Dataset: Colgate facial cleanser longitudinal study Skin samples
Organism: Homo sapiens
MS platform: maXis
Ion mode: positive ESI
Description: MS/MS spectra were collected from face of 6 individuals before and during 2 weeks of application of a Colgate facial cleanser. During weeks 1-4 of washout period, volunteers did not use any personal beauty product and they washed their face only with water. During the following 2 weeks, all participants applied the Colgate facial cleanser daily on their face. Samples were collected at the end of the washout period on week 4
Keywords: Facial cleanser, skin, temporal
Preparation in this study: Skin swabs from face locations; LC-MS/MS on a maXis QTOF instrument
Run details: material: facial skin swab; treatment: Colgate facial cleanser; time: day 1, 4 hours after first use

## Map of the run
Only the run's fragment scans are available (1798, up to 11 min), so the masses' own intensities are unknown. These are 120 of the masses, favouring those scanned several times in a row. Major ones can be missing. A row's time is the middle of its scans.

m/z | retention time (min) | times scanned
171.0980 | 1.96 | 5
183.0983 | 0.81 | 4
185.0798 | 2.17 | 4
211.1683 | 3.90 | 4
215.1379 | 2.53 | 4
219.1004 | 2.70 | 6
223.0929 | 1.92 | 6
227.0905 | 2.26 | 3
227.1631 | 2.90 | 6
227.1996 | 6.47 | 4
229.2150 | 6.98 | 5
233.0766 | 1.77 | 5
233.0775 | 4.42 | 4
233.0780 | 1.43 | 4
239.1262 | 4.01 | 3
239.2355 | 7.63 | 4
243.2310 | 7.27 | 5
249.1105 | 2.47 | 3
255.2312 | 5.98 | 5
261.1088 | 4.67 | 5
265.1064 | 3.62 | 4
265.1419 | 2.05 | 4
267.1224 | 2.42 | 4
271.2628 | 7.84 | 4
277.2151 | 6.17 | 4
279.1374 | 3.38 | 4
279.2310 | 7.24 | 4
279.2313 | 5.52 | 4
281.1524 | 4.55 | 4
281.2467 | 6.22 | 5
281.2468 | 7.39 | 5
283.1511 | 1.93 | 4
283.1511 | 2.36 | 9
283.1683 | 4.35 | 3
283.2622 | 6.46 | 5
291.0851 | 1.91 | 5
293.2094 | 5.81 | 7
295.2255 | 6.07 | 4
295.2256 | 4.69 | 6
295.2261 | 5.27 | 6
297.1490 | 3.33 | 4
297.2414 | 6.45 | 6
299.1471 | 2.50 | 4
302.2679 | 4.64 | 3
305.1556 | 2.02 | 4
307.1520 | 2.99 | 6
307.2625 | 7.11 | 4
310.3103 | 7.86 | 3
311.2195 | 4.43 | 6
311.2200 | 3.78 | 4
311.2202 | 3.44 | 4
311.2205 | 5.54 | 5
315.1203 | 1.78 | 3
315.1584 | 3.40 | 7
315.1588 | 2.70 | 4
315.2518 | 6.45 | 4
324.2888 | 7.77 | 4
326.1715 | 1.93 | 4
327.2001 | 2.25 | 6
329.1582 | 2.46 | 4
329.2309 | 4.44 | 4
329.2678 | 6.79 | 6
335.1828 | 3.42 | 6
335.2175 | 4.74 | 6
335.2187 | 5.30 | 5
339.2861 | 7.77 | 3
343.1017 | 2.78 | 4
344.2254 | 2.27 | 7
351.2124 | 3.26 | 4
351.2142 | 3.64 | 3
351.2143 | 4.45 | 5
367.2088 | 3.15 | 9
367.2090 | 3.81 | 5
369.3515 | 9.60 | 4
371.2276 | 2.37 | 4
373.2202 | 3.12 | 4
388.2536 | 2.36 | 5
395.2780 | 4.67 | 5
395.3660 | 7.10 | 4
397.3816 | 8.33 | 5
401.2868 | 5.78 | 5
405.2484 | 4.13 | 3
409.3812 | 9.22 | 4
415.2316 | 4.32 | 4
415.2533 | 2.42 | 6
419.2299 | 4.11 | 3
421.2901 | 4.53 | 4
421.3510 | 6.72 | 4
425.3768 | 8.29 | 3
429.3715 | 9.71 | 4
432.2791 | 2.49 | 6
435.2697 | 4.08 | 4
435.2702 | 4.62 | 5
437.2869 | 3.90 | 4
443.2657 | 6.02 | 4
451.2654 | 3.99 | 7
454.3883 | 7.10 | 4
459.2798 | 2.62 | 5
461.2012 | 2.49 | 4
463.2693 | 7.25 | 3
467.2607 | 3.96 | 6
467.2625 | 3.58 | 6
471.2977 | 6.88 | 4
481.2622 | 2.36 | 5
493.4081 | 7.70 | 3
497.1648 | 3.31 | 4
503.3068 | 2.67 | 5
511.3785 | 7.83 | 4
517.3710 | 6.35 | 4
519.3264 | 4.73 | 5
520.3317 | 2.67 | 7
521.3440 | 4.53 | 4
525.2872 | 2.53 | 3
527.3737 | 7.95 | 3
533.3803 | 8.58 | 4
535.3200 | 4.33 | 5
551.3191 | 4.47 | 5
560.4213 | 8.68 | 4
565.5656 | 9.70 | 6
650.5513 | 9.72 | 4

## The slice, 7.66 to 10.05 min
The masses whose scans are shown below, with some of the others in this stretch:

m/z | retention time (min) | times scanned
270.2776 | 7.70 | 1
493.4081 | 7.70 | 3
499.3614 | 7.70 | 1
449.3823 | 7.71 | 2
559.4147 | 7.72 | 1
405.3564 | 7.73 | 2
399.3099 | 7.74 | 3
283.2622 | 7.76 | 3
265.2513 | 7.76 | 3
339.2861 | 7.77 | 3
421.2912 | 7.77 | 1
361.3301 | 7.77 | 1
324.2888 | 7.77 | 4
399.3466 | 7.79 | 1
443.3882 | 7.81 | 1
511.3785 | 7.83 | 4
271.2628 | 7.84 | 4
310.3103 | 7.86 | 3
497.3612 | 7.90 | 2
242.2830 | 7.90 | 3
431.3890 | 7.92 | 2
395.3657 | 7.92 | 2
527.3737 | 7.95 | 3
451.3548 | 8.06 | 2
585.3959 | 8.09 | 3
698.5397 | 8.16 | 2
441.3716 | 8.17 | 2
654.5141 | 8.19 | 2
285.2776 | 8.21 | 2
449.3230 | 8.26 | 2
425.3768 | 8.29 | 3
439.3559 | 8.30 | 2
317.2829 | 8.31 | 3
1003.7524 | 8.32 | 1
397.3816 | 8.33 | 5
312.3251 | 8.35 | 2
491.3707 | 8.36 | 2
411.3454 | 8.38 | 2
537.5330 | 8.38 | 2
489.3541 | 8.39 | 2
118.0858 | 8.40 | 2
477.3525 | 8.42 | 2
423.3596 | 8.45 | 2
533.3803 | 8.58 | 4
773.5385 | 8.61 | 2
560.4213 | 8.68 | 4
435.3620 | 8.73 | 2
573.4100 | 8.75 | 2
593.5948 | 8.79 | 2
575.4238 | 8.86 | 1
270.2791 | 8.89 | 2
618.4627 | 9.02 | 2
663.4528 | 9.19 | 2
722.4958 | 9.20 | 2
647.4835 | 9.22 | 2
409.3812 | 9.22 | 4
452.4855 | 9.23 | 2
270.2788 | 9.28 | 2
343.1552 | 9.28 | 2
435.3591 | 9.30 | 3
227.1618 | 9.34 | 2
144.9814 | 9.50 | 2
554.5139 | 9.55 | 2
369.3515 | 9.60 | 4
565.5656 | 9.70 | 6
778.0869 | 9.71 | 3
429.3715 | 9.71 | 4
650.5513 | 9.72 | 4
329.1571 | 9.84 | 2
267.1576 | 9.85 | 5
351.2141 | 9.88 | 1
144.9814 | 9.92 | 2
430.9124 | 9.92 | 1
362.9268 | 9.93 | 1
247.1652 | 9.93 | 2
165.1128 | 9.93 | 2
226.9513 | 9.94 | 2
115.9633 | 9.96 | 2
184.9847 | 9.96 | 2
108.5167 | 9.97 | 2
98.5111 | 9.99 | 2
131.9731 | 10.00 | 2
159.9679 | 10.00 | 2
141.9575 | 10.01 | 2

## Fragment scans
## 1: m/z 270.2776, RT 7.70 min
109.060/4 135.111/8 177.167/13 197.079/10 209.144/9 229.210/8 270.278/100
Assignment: Tentative composition C17H36NO+. This scan alone may not settle the call.

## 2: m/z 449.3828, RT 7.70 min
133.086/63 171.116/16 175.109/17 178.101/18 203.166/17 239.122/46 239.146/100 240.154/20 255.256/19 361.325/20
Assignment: The ion is C25H53O6+. This scan alone may not settle the call. Some main peaks are unassigned, so the spectrum may be mixed.

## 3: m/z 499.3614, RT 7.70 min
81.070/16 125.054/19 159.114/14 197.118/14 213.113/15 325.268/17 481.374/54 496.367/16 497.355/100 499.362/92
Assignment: Tentative composition C28H51O7+. Some main peaks are unassigned, so the spectrum may be mixed.

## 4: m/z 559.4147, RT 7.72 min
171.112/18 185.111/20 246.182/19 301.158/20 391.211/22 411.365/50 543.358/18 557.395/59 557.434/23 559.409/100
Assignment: No annotation.

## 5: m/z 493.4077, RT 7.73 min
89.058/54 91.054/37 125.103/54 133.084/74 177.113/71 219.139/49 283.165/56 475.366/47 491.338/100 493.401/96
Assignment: Small ions: 91.054 C7H7+, 89.058 C4H9O2+.

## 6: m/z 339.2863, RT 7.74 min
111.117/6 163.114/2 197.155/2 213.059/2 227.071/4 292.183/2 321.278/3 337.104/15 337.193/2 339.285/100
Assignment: Mass differences fit H2O to 321.278. Small ions: 111.117 C8H15+.

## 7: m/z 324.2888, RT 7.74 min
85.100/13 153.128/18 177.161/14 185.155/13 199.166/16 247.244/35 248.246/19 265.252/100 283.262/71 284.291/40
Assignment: The ion is C20H38NO2+. This scan alone may not settle the call. Confidence 0.97.
Peak formulas, by exact mass:
m/z 85.100 C6H13+
m/z 153.128 C10H17O+ loss of C10H21NO
m/z 185.155 C11H21O2+ loss of C9H17N
m/z 265.252 C18H33O+ loss of C2H5NO
m/z 283.262 C18H35O2+ loss of C2H3N

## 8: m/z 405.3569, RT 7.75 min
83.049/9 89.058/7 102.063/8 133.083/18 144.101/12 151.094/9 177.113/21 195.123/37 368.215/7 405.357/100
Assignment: Likely formula C23H48O5 ([M+H]+, ion C23H49O5+).

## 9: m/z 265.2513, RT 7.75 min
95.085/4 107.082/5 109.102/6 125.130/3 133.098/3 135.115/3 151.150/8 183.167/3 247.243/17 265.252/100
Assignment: The ion is C18H33O+.

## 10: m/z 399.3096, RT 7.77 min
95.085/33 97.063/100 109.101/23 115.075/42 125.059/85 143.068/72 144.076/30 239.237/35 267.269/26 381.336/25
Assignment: The ion is C23H43O5+. Some main peaks are unassigned, so the spectrum may be mixed.

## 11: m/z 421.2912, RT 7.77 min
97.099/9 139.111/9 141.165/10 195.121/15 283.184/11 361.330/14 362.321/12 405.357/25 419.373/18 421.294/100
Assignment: The ion is C23H42NaO5+. Another ion of the same compound would help confirm this.

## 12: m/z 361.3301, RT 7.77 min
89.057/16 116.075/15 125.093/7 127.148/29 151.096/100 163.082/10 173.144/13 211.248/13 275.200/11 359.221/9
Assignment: Tentative composition C21H45O4+. Confidence 0.53.
Ranked candidates for C21H44O4 [M+H]+:
2-[2-(2-pentadecoxyethoxy)ethoxy]ethanol, CCCCCCCCCCCCCCCOCCOCCOCCO: 0.46
none of these: 0.54
Peak formulas, by exact mass:
m/z 127.148 C9H19+
m/z 151.096 C6H15O4+

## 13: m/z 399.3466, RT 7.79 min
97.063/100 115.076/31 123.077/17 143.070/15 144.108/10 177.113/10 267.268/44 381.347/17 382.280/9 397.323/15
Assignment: The ion is C24H47O4+. Some main peaks are unassigned, so the spectrum may be mixed.

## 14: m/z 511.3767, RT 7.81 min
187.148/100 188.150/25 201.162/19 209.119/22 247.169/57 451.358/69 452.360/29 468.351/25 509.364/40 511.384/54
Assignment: Mass differences fit C2H4O2 to 451.358.

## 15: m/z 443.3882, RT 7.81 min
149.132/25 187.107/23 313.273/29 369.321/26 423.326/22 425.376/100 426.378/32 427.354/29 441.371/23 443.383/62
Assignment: Mass differences fit H2O to 425.376. Small ions: 149.132 C11H17+.

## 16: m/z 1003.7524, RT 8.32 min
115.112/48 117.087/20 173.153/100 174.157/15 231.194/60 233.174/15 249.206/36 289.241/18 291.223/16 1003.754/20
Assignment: Small ions: 115.112 C7H15O+.

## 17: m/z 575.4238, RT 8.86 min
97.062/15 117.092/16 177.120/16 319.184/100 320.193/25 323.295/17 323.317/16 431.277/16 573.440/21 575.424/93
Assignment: Small ions: 117.092 C6H13O2+.

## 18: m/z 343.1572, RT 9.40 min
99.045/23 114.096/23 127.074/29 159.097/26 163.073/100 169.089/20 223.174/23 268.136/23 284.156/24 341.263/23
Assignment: Small ions: 99.045 C5H7O2+.

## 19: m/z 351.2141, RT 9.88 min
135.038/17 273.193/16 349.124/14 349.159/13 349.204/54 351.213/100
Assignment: Tentative composition C18H32NaO5+. This spectrum alone may not be enough to confirm it.

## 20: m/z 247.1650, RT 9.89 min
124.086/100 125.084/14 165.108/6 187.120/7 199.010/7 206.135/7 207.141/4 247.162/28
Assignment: Tentative composition C12H19N6+. This scan alone may not settle the call. Confidence 0.88.
Peak formulas, by exact mass:
m/z 124.086 C6H10N3+ loss of C6H9N3

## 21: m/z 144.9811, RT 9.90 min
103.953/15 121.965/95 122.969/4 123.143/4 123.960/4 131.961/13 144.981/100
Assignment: Likely inorganic or metal-containing ion. Confidence 0.80.

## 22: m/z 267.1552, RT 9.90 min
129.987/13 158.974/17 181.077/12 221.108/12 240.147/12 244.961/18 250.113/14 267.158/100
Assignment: Tentative composition C13H24NaO4+. This scan alone may not settle the call.

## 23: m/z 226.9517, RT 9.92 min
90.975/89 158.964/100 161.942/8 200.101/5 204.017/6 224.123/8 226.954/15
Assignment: Likely salt cluster ion. This scan alone may not settle the call. Confidence 0.95.

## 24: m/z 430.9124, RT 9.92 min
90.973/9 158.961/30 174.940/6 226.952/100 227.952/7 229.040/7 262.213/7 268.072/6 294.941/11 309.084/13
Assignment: Likely salt cluster ion. Confidence 0.80.

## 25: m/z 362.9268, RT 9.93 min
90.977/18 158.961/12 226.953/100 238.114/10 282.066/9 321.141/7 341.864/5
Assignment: Likely salt cluster ion. Confidence 0.80.

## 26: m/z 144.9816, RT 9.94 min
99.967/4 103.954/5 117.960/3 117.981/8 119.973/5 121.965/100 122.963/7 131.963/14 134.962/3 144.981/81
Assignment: Likely inorganic or metal-containing ion. Confidence 0.80.

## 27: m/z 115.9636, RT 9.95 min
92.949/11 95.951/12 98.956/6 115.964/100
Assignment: Likely inorganic or metal-containing ion. Confidence 0.80.

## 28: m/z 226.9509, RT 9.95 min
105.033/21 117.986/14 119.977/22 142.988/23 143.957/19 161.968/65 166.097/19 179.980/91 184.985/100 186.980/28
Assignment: Likely salt cluster ion. Confidence 0.80.

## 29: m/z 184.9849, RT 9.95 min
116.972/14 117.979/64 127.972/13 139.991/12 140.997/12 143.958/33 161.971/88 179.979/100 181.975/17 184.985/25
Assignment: Likely inorganic or metal-containing ion. Confidence 0.80.

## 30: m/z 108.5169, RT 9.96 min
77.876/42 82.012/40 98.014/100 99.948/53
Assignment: Likely inorganic or metal-containing ion. This scan alone may not settle the call. Confidence 0.77.

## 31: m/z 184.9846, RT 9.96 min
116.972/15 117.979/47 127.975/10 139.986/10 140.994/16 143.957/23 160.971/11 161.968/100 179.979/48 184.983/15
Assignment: Likely inorganic or metal-containing ion. Confidence 0.80.

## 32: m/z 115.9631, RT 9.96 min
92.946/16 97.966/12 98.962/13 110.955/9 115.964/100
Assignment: Likely inorganic or metal-containing ion. Confidence 0.80.

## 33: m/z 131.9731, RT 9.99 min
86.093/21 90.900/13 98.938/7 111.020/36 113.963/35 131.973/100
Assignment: Likely inorganic or metal-containing ion. This scan alone may not settle the call. Confidence 0.66.

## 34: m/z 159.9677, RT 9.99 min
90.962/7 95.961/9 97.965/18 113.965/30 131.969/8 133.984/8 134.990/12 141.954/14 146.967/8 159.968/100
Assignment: Likely inorganic or metal-containing ion. This scan alone may not settle the call. Confidence 0.70.

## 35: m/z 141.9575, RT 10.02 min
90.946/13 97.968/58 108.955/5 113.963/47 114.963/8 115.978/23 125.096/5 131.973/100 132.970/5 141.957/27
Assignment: Likely inorganic or metal-containing ion. Confidence 0.80.

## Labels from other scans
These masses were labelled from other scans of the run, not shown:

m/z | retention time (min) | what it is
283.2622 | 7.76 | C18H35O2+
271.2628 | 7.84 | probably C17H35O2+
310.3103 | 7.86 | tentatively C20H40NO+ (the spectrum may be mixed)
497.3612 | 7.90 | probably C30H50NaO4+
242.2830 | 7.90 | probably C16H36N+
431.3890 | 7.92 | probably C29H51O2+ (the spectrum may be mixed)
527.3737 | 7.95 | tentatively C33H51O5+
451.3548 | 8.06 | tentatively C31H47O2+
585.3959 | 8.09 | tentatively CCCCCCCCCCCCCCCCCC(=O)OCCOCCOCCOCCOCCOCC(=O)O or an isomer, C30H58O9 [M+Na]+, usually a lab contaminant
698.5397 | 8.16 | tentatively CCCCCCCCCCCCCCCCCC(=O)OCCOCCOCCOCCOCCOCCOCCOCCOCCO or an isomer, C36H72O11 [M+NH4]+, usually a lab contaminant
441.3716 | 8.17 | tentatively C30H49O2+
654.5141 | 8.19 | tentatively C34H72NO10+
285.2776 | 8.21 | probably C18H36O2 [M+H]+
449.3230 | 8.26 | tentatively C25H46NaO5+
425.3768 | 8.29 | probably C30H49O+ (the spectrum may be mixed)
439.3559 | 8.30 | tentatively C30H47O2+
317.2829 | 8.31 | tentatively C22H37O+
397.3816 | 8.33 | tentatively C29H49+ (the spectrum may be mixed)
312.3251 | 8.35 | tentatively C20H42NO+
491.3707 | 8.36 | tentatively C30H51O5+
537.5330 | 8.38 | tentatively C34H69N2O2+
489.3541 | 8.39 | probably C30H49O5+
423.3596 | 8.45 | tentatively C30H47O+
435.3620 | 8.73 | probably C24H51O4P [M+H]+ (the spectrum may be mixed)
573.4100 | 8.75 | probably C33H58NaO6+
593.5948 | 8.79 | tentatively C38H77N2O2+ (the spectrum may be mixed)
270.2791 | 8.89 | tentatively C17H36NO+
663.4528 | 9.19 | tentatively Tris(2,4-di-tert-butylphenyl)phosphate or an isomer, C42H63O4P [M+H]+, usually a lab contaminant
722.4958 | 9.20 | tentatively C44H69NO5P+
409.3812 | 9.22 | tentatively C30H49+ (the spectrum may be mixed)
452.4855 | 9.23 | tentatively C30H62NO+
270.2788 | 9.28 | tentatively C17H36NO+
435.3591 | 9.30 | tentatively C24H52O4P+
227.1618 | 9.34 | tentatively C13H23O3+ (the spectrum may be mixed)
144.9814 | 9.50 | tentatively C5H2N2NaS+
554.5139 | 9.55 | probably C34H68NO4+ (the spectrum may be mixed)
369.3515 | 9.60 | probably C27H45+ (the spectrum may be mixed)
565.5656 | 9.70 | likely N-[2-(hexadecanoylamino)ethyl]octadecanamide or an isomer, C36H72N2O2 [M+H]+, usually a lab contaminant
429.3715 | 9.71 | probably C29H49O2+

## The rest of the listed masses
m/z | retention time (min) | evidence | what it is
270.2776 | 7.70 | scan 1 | tentatively C17H36NO+
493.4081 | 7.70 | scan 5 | unknown
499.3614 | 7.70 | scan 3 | tentatively C28H51O7+ (the spectrum may be mixed)
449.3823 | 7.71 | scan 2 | probably C25H53O6+ (the spectrum may be mixed)
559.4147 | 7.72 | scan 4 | unknown
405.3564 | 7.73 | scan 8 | probably C23H48O5 [M+H]+
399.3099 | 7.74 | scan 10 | probably C23H43O5+ (the spectrum may be mixed)
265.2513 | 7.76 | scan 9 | probably C18H33O+
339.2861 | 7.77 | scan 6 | unknown
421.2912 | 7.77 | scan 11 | probably C23H42NaO5+
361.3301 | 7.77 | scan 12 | tentatively C21H45O4+
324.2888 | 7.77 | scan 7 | probably C20H38NO2+
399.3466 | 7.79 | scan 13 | probably C24H47O4+ (the spectrum may be mixed)
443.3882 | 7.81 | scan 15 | unknown
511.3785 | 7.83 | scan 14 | unknown
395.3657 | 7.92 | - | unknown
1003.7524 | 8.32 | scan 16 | unknown
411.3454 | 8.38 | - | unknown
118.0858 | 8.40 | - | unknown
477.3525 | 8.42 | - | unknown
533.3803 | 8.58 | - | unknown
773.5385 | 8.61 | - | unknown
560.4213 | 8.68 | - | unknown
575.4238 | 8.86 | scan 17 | unknown
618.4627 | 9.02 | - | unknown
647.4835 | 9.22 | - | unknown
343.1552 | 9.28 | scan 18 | unknown
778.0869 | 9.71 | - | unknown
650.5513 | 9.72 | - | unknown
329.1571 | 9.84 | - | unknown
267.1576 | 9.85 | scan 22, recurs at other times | tentatively C13H24NaO4+ (perhaps background, or a peak's tail)
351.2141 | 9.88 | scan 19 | tentatively C18H32NaO5+
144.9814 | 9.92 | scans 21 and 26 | probably an inorganic or metal-containing ion
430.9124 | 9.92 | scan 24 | probably a salt cluster ion
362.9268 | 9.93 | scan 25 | probably a salt cluster ion
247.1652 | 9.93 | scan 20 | tentatively C12H19N6+
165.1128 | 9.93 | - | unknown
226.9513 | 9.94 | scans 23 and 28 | probably a salt cluster ion
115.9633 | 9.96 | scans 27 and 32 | probably an inorganic or metal-containing ion
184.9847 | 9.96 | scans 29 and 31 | probably an inorganic or metal-containing ion
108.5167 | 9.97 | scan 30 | probably an inorganic or metal-containing ion
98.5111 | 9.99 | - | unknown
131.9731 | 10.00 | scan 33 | probably an inorganic or metal-containing ion
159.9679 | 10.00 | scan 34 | probably an inorganic or metal-containing ion
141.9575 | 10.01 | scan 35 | probably an inorganic or metal-containing ion